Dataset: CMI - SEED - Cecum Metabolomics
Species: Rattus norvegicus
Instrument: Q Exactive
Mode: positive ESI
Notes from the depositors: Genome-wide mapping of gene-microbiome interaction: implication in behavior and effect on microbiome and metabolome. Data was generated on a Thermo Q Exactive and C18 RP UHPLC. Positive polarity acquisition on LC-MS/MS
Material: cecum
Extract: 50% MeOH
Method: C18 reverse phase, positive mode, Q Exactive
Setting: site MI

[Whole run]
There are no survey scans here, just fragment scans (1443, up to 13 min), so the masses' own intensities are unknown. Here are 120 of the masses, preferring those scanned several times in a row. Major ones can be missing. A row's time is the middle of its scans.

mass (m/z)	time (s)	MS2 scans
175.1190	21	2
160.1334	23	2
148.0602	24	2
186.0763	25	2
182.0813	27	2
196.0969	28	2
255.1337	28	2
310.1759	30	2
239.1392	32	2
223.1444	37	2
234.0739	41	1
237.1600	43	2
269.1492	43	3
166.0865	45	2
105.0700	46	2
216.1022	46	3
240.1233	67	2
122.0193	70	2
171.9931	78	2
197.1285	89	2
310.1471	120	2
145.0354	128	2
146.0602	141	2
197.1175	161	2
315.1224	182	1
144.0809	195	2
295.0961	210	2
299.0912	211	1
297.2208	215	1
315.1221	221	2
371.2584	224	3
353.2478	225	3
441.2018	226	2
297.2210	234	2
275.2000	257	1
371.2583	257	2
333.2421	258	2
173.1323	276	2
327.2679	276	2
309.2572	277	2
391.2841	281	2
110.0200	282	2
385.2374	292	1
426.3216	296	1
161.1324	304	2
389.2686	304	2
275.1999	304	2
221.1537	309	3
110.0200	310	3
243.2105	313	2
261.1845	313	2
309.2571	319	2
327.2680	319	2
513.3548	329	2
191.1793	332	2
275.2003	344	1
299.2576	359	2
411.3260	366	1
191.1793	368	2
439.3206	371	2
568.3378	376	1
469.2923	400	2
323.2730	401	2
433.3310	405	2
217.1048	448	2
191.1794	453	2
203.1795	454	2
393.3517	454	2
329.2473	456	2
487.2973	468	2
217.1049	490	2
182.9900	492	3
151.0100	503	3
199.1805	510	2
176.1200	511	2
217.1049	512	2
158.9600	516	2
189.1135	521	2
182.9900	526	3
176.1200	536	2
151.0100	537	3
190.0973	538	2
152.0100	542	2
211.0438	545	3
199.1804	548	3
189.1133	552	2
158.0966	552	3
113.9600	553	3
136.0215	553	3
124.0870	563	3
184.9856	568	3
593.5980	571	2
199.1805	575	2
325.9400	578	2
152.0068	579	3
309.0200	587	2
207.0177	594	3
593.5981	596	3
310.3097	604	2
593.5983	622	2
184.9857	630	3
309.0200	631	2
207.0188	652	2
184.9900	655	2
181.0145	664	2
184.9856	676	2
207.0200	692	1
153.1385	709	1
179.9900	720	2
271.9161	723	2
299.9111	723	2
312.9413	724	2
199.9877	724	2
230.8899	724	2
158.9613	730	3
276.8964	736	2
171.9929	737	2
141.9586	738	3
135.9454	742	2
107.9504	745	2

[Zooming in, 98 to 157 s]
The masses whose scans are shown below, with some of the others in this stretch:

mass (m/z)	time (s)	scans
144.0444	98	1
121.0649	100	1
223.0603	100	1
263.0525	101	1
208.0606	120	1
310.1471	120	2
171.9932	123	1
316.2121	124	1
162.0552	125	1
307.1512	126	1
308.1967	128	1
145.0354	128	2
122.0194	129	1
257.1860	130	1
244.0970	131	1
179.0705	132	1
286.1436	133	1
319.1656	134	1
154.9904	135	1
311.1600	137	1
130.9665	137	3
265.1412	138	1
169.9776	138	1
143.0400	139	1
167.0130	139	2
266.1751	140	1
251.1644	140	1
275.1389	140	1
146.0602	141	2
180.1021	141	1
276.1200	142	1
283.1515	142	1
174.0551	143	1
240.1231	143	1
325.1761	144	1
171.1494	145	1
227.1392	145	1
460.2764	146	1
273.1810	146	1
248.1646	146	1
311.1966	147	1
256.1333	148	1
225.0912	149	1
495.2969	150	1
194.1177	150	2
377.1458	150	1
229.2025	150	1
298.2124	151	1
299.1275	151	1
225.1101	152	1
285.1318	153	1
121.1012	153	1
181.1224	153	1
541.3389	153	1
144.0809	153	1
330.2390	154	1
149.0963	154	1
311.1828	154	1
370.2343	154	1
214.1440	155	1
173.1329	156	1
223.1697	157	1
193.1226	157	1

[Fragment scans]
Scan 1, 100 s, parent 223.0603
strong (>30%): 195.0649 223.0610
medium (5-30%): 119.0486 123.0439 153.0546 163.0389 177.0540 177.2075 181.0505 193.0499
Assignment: Composition C11H11O5+; not identified further.
Peak assignments: 119.0486 C8H7O+; 123.0439 C7H7O2+; 153.0546 C8H9O3+ loss of C3H2O2; 163.0389 C9H7O3+ loss of C2H4O2; 177.0540 C10H9O3+ loss of CH2O2; 181.0505 C9H9O4+ loss of C2H2O; 193.0499 C10H9O4+ loss of CH2O; 195.0649 C10H11O4+ loss of CO; 223.0610 precursor

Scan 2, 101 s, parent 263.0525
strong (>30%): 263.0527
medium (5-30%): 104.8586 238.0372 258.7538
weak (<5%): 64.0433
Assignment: Ion formula probably C6H16O9P+.

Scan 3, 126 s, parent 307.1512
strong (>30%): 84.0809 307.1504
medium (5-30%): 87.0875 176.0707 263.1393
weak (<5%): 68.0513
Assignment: Low-mass fragments fit 84.0809 C5H10N+. Often a marker: 84.0809 (lysine or pipecolate immonium); isomers are possible. No formula scored well. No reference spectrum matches.

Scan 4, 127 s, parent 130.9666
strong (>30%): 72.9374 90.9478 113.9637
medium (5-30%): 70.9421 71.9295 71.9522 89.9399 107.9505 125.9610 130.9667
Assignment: Likely inorganic or metal-containing ion.

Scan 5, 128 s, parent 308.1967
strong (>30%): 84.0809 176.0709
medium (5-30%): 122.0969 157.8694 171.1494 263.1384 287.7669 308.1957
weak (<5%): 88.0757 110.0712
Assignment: Composition C16H26N3O3+; not identified further.
Peak assignments: 84.0809 C5H10N+; 88.0757 C4H10NO+; 110.0712 C5H8N3+; 122.0969 C8H12N+; 171.1494 C9H19N2O+; 176.0709 C10H10NO2+; 263.1384 C14H19N2O3+ loss of C2H7N; 308.1957 precursor

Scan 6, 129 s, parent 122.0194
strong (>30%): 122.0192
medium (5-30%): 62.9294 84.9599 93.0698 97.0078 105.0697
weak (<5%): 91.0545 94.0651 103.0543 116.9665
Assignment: No formula scored well. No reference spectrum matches.

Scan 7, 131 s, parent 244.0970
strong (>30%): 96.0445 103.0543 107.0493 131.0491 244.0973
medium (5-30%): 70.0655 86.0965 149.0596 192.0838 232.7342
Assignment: Composition C14H14NO3+; not identified further.
Peak assignments: 70.0655 C4H8N+; 96.0445 C5H6NO+; 103.0543 C8H7+; 107.0493 C7H7O+; 131.0491 C9H7O+; 149.0596 C9H9O2+ loss of C5H5NO; 244.0973 precursor

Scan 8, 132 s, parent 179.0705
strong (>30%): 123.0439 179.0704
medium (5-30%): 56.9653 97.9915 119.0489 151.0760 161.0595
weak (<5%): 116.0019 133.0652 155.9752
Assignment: Ion C10H11O3+, likely [M+H]+ of C10H10O3; structure open.
Ranked candidates for C10H10O3 [M+H]+: 5,6-dihydroxy-2-methyl-2,3-dihydroinden-1-one, CC1Cc2cc(O)c(O)cc2C1=O: 0.17; 3-(3,4-dihydroxyphenyl)-2-methylprop-2-enal, CC(C=O)=Cc1ccc(O)c(O)c1: 0.04; 6,7-dihydroxy-3,4-dihydro-2H-naphthalen-1-one, O=C1CCCc2cc(O)c(O)cc21: 0.03; other: 0.76
Peak assignments: 119.0489 C8H7O+ loss of C2H4O2; 123.0439 C7H7O2+ loss of C3H4O; 133.0652 C9H9O+ loss of CH2O2; 151.0760 C9H11O2+ loss of CO; 161.0595 C10H9O2+ loss of H2O; 179.0704 precursor

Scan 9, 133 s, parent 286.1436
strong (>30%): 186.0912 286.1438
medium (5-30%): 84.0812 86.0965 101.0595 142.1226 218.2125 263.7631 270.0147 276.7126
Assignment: Ion C17H20NO3+, likely [M+H]+ of C17H19NO3; structure open.
Peak assignments: 84.0812 C5H10N+; 86.0965 C5H12N+; 101.0595 C5H9O2+; 186.0912 C12H12NO+; 286.1438 precursor

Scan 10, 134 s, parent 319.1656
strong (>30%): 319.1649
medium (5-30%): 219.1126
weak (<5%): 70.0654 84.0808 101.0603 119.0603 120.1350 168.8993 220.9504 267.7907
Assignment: Ion formula probably C17H23N2O4+. This scan alone may not settle the call.
Peak assignments: 70.0654 C4H8N+; 84.0808 C5H10N+; 101.0603 C5H9O2+; 119.0603 C7H7N2+; 219.1126 C12H15N2O2+; 319.1649 precursor

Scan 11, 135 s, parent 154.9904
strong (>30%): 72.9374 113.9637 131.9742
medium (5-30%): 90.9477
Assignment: Likely inorganic or metal-containing ion.

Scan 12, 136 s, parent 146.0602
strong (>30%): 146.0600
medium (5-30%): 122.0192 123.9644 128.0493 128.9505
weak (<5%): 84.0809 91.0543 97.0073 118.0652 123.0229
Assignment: Composition C9H8NO+; not identified further.

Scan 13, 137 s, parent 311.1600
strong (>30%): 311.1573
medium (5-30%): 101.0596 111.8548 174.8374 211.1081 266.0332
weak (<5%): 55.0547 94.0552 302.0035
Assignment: Low-mass fragments fit 101.0596 C5H9O2+, 55.0547 C4H7+. Tentative formulas, best first: C15H23N2O5+ 0.34. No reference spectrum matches.

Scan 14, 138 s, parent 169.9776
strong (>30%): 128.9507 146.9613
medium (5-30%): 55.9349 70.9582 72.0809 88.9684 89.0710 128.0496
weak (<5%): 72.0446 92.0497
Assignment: Likely inorganic or metal-containing ion.

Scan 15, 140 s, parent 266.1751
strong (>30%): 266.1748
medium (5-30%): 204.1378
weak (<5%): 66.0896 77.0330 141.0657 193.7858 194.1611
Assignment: Ion C15H24NO3+, likely [M+H]+ of C15H23NO3; structure open.
Peak assignments: 204.1378 C13H18NO+ loss of C2H6O2; 266.1748 precursor

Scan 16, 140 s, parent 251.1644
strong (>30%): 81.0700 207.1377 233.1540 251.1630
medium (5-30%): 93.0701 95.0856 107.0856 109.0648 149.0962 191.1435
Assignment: Composition C15H23O3+; not identified further.
Peak assignments: 81.0700 C6H9+; 93.0701 C7H9+; 95.0856 C7H11+; 107.0856 C8H11+; 109.0648 C7H9O+; 149.0962 C10H13O+; 191.1435 C13H19O+ loss of C2H4O2; 207.1377 C13H19O2+ loss of C2H4O; 233.1540 C15H21O2+ loss of H2O; 251.1630 precursor

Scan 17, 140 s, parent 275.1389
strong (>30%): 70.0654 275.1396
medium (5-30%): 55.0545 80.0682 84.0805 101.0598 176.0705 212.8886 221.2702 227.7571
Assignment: Ion C15H19N2O3+, likely [M+H]+ of C15H18N2O3; structure open.
Ranked candidates for C15H18N2O3 [M+H]+: O=C(O)C1Cc2ccccc2CN1C(=O)C1CCCN1: 0.18; O=C(O)C1Cc2ccccc2C(C(=O)C2CCCN2)N1 (in silico): 0.07; other: 0.75
Peak assignments: 55.0545 C4H7+; 70.0654 C4H8N+; 84.0805 C5H10N+; 101.0598 C5H9O2+; 176.0705 C10H10NO2+ loss of C5H9NO; 275.1396 precursor

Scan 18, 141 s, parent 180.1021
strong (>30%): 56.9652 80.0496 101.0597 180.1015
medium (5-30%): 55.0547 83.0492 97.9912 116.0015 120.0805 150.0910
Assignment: Composition C10H14NO2+; not identified further.
Ranked candidates for C10H14NO2 [M]+: carboxybutylpyridinium, O=C(O)CCCC[n+]1ccccc1: 0.29; other: 0.71
Peak assignments: 55.0547 C4H7+; 80.0496 C5H6N+; 83.0492 C5H7O+ loss of C5H7NO; 101.0597 C5H9O2+ loss of C5H5N; 120.0805 C8H10N+ loss of C2H4O2; 150.0910 C9H12NO+ loss of CH2O; 180.1015 precursor

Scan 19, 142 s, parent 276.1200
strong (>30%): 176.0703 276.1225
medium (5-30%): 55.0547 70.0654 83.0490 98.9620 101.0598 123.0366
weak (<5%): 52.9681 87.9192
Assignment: Ion C15H18NO4+, likely [M+H]+ of C15H17NO4; structure open.
Peak assignments: 55.0547 C4H7+; 70.0654 C4H8N+; 83.0490 C5H7O+; 101.0598 C5H9O2+; 176.0703 C10H10NO2+; 276.1225 precursor

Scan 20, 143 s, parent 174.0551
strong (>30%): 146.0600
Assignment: Composition C10H8NO2+; not identified further.
Ranked candidates: N-Phenylmaleimide, O=C1C=CC(=O)N1c1ccccc1 as [M+H]+: 0.09; (2-oxo-2,3-dihydro-1H-indol-3-yl)acetic acid, O=C(O)CC1C(O)=Nc2ccccc21 as [M+H-H2O]+: 0.06; other: 0.85
Peak assignments: 146.0600 C9H8NO+ loss of CO

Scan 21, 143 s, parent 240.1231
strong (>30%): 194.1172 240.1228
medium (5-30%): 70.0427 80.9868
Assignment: Ion C12H18NO4+, likely [M+H]+ of C12H17NO4; structure open.
Ranked candidates for C12H17NO4 [M+H]+: CCC(C(=O)O)N1C(=O)C2CCCCC2C1=O: 0.33; other: 0.67
Peak assignments: 194.1172 C11H16NO2+ loss of CH2O2; 240.1228 precursor

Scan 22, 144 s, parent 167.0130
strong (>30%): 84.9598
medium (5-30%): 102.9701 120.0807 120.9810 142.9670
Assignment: Reads as calcium adduct ion (CaC5H7N2O2+).

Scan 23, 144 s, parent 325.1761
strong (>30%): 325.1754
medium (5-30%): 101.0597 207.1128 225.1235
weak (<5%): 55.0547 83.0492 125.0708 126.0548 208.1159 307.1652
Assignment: Ion formula probably C16H25N2O5+. This scan alone may not settle the call.
Peak assignments: 55.0547 C4H7+; 83.0492 C5H7O+; 101.0597 C5H9O2+; 125.0708 C6H9N2O+; 126.0548 C6H8NO2+; 207.1128 C11H15N2O2+; 225.1235 C11H17N2O3+; 307.1652 C16H23N2O4+ loss of H2O; 325.1754 precursor

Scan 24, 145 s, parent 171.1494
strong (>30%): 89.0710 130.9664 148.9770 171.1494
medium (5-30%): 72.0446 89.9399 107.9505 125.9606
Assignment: Ion formula probably C9H19N2O+. Some main peaks are unassigned, so the spectrum may be mixed.

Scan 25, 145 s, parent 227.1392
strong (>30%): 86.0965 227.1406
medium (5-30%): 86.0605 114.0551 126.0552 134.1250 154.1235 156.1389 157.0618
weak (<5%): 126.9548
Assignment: Tentative formulas, best first: C11H19N2O3+ 0.61. Top candidate: [M+H]+ of C11H18N2O3. Assuming C11H19N2O3+: fragments: 157.0618 C6H9N2O3+, 156.1389 C9H18NO+, 154.1235 C9H16NO+, 126.0552 C6H8NO2+, 114.0551 C5H8NO2+, 86.0965 C5H12N+, 86.0605 C4H8NO+. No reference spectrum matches.

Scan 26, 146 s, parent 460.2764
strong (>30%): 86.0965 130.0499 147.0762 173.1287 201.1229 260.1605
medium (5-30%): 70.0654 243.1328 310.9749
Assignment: Ion C20H38N5O7+, likely [M+H]+ of C20H37N5O7; structure open.
Peak assignments: 70.0654 C4H8N+; 86.0965 C5H12N+; 130.0499 C5H8NO3+; 147.0762 C5H11N2O3+; 173.1287 C8H17N2O2+; 201.1229 C9H17N2O3+; 260.1605 C11H22N3O4+

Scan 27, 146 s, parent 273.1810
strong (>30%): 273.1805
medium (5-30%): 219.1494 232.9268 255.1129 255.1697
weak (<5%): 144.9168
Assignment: Ion formula probably C13H25N2O4+. This scan alone may not settle the call.

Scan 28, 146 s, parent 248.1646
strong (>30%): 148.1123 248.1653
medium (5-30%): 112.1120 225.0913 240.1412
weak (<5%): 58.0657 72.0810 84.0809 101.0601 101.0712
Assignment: Composition C15H22NO2+; not identified further.
Peak assignments: 58.0657 C3H8N+; 72.0810 C4H10N+; 84.0809 C5H10N+; 101.0601 C5H9O2+; 112.1120 C7H14N+; 148.1123 C10H14N+; 248.1653 precursor

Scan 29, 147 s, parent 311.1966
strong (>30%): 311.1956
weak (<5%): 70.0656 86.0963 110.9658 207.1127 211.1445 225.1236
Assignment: Ion C16H27N2O4+, likely [M+H]+ of C16H26N2O4; structure open.
Ranked candidates for C16H26N2O4 [M+H]+: CC(C)CC1C(=O)N2CCCC2C2(O)OC(C(C)C)C(=O)N12: 0.30; CC(C)CC1NC(=O)C(C(C)C)OC(=O)C2CCCN2C1=O (in silico): 0.04; other: 0.66
Peak assignments: 70.0656 C4H8N+; 86.0963 C5H12N+; 207.1127 C11H15N2O2+; 211.1445 C11H19N2O2+; 225.1236 C11H17N2O3+ loss of C5H10O; 311.1956 precursor

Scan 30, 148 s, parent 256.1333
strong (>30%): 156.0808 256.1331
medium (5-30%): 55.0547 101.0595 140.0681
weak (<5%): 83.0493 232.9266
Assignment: Ion C16H18NO2+, likely [M]+ of C16H18NO2; structure open.
Ranked candidates for C16H18NO2 [M]+: O=C(O)CCCC[n+]1ccc(-c2ccccc2)cc1 (in silico): 0.18; O=C(O)CCCC[n+]1cccc(-c2ccccc2)c1 (in silico): 0.03; other: 0.79
Peak assignments: 55.0547 C4H7+; 83.0493 C5H7O+; 101.0595 C5H9O2+; 156.0808 C11H10N+; 256.1331 precursor

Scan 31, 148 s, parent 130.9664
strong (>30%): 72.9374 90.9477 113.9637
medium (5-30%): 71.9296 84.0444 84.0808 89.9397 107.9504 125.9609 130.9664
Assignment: Likely inorganic or metal-containing ion.

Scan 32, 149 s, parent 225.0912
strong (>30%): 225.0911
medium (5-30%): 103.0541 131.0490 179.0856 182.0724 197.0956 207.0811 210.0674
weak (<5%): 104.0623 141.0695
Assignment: Composition C15H13O2+; not identified further.
Peak assignments: 103.0541 C8H7+; 104.0623 C8H8+•; 131.0490 C9H7O+ loss of C6H6O; 141.0695 C11H9+ loss of C4H4O2; 179.0856 C14H11+ loss of CH2O2; 182.0724 C13H10O+•; 197.0956 C14H13O+ loss of CO; 207.0811 C15H11O+ loss of H2O; 210.0674 C14H10O2+•; 225.0911 precursor

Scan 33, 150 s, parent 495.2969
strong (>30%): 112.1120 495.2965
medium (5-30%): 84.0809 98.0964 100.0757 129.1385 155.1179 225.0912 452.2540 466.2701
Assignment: Ion C28H39N4O4+, likely [M+H]+ of C28H38N4O4; structure open. Likely class: Macrolactams.
Ranked candidates for C28H38N4O4 [M+H]+: O=C1CC2NCCCNCCCCN(CCCN1)C(=O)CCc1ccc(O)c(c1)Oc1ccc2cc1 (in silico): 0.18; other: 0.82
Peak assignments: 84.0809 C5H10N+; 98.0964 C6H12N+; 100.0757 C5H10NO+; 112.1120 C7H14N+; 129.1385 C7H17N2+; 155.1179 C8H15N2O+; 225.0912 C15H13O2+; 452.2540 C26H34N3O4+ loss of C2H5N; 466.2701 C27H36N3O4+ loss of CH3N; 495.2965 precursor

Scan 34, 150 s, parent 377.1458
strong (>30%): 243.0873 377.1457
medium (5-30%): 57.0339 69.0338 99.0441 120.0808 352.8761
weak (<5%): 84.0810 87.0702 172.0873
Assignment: [M+H]+ of C17H20N4O6. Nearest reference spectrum Riboflavin, Cc1cc2nc3c(O)nc(=O)nc-3n(CC(O)C(O)C(O)CO)c2cc1C; the fit is partial, so an isomer is as likely.
Peak assignments: 57.0339 C3H5O+; 69.0338 C4H5O+; 99.0441 C5H7O2+; 172.0873 C10H10N3+; 377.1457 precursor

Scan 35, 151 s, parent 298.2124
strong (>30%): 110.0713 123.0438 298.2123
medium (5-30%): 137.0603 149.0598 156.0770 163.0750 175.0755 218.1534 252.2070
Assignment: Ion C15H28N3O3+, likely [M+H]+ of C15H27N3O3; structure open. Likely class: Carboxylic acids and derivatives.
Peak assignments: 110.0713 C5H8N3+; 123.0438 C7H7O2+; 137.0603 C8H9O2+; 149.0598 C9H9O2+; 156.0770 C6H10N3O2+; 163.0750 C10H11O2+; 218.1534 C14H20NO+; 252.2070 C14H26N3O+ loss of CH2O2; 298.2123 precursor

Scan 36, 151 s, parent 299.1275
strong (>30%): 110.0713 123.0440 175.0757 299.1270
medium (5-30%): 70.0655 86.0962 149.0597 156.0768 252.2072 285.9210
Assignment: Composition C18H19O4+; not identified further. This scan alone may not settle the call.
Peak assignments: 123.0440 C7H7O2+; 149.0597 C9H9O2+; 175.0757 C11H11O2+; 299.1270 precursor

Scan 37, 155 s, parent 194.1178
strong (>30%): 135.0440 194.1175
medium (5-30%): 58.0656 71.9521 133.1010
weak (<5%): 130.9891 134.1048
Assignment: Tentatively (4-carboxyphenyl)methyl-trimethylazanium, C[N+](C)(C)Cc1ccc(C(=O)O)cc1 (C11H16NO2, [M]+).
Ranked candidates for C11H16NO2 [M]+: (4-carboxyphenyl)methyl-trimethylazanium, C[N+](C)(C)Cc1ccc(C(=O)O)cc1: 0.56; (3-carboxyphenyl)methyl-trimethylazanium, C[N+](C)(C)Cc1cccc(C(=O)O)c1: 0.06; other: 0.38
Peak assignments: 58.0656 C3H8N+; 133.1010 C10H13+ loss of CH3NO2; 135.0440 C8H7O2+ loss of C3H9N; 194.1175 precursor

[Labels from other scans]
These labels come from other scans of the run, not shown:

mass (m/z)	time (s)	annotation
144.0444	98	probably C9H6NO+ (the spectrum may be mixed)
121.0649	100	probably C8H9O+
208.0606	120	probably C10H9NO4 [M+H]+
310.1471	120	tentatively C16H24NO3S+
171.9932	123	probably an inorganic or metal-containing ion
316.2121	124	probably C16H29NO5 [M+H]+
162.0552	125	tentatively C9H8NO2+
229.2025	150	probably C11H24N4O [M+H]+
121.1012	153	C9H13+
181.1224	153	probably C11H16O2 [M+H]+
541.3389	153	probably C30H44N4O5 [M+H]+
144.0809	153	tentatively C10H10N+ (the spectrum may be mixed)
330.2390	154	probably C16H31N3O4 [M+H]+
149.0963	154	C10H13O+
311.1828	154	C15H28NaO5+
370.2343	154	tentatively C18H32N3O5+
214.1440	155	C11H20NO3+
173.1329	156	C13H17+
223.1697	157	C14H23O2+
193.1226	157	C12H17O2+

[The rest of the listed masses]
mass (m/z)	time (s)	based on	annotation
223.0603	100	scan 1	C11H11O5+
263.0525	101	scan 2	tentatively C6H16O9P+
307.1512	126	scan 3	unassigned
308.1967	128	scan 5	C16H26N3O3+
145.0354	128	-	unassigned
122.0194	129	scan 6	unassigned
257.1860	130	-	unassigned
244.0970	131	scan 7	C14H14NO3+
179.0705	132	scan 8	probably C10H10O3 [M+H]+
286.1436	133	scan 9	probably C17H19NO3 [M+H]+
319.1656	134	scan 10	tentatively C17H23N2O4+
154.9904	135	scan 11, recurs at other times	probably an inorganic or metal-containing ion (perhaps background, or a peak's tail)
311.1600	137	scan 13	unassigned
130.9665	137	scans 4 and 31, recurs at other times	probably an inorganic or metal-containing ion (perhaps background, or a peak's tail)
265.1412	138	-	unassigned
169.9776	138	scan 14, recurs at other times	probably an inorganic or metal-containing ion (perhaps background, or a peak's tail)
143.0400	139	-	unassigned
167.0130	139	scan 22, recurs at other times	probably a calcium adduct ion (perhaps background, or a peak's tail)
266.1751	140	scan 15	probably C15H23NO3 [M+H]+
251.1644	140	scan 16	C15H23O3+
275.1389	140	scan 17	probably C15H18N2O3 [M+H]+
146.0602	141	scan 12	probably C9H8NO+
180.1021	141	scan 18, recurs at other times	C10H14NO2+ (perhaps background, or a peak's tail)
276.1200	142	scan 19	probably C15H17NO4 [M+H]+
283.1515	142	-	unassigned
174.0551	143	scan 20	C10H8NO2+
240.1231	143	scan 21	probably C12H17NO4 [M+H]+
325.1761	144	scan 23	tentatively C16H25N2O5+
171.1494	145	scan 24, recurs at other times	tentatively C9H19N2O+ (the spectrum may be mixed) (perhaps background, or a peak's tail)
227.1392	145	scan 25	unassigned
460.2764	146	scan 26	probably C20H37N5O7 [M+H]+
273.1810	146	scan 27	tentatively C13H25N2O4+
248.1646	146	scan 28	C15H22NO2+
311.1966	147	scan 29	probably C16H26N2O4 [M+H]+
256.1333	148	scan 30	probably C16H18NO2 [M]+
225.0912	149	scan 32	C15H13O2+
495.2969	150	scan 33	probably C28H38N4O4 [M+H]+
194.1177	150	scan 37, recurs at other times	tentatively (4-carboxyphenyl)methyl-trimethylazanium, C11H16NO2 [M]+, usually a lab contaminant (perhaps background, or a peak's tail)
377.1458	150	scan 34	tentatively Riboflavin or an isomer, C17H20N4O6 [M+H]+
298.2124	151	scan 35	probably C15H27N3O3 [M+H]+
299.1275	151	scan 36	probably C18H19O4+
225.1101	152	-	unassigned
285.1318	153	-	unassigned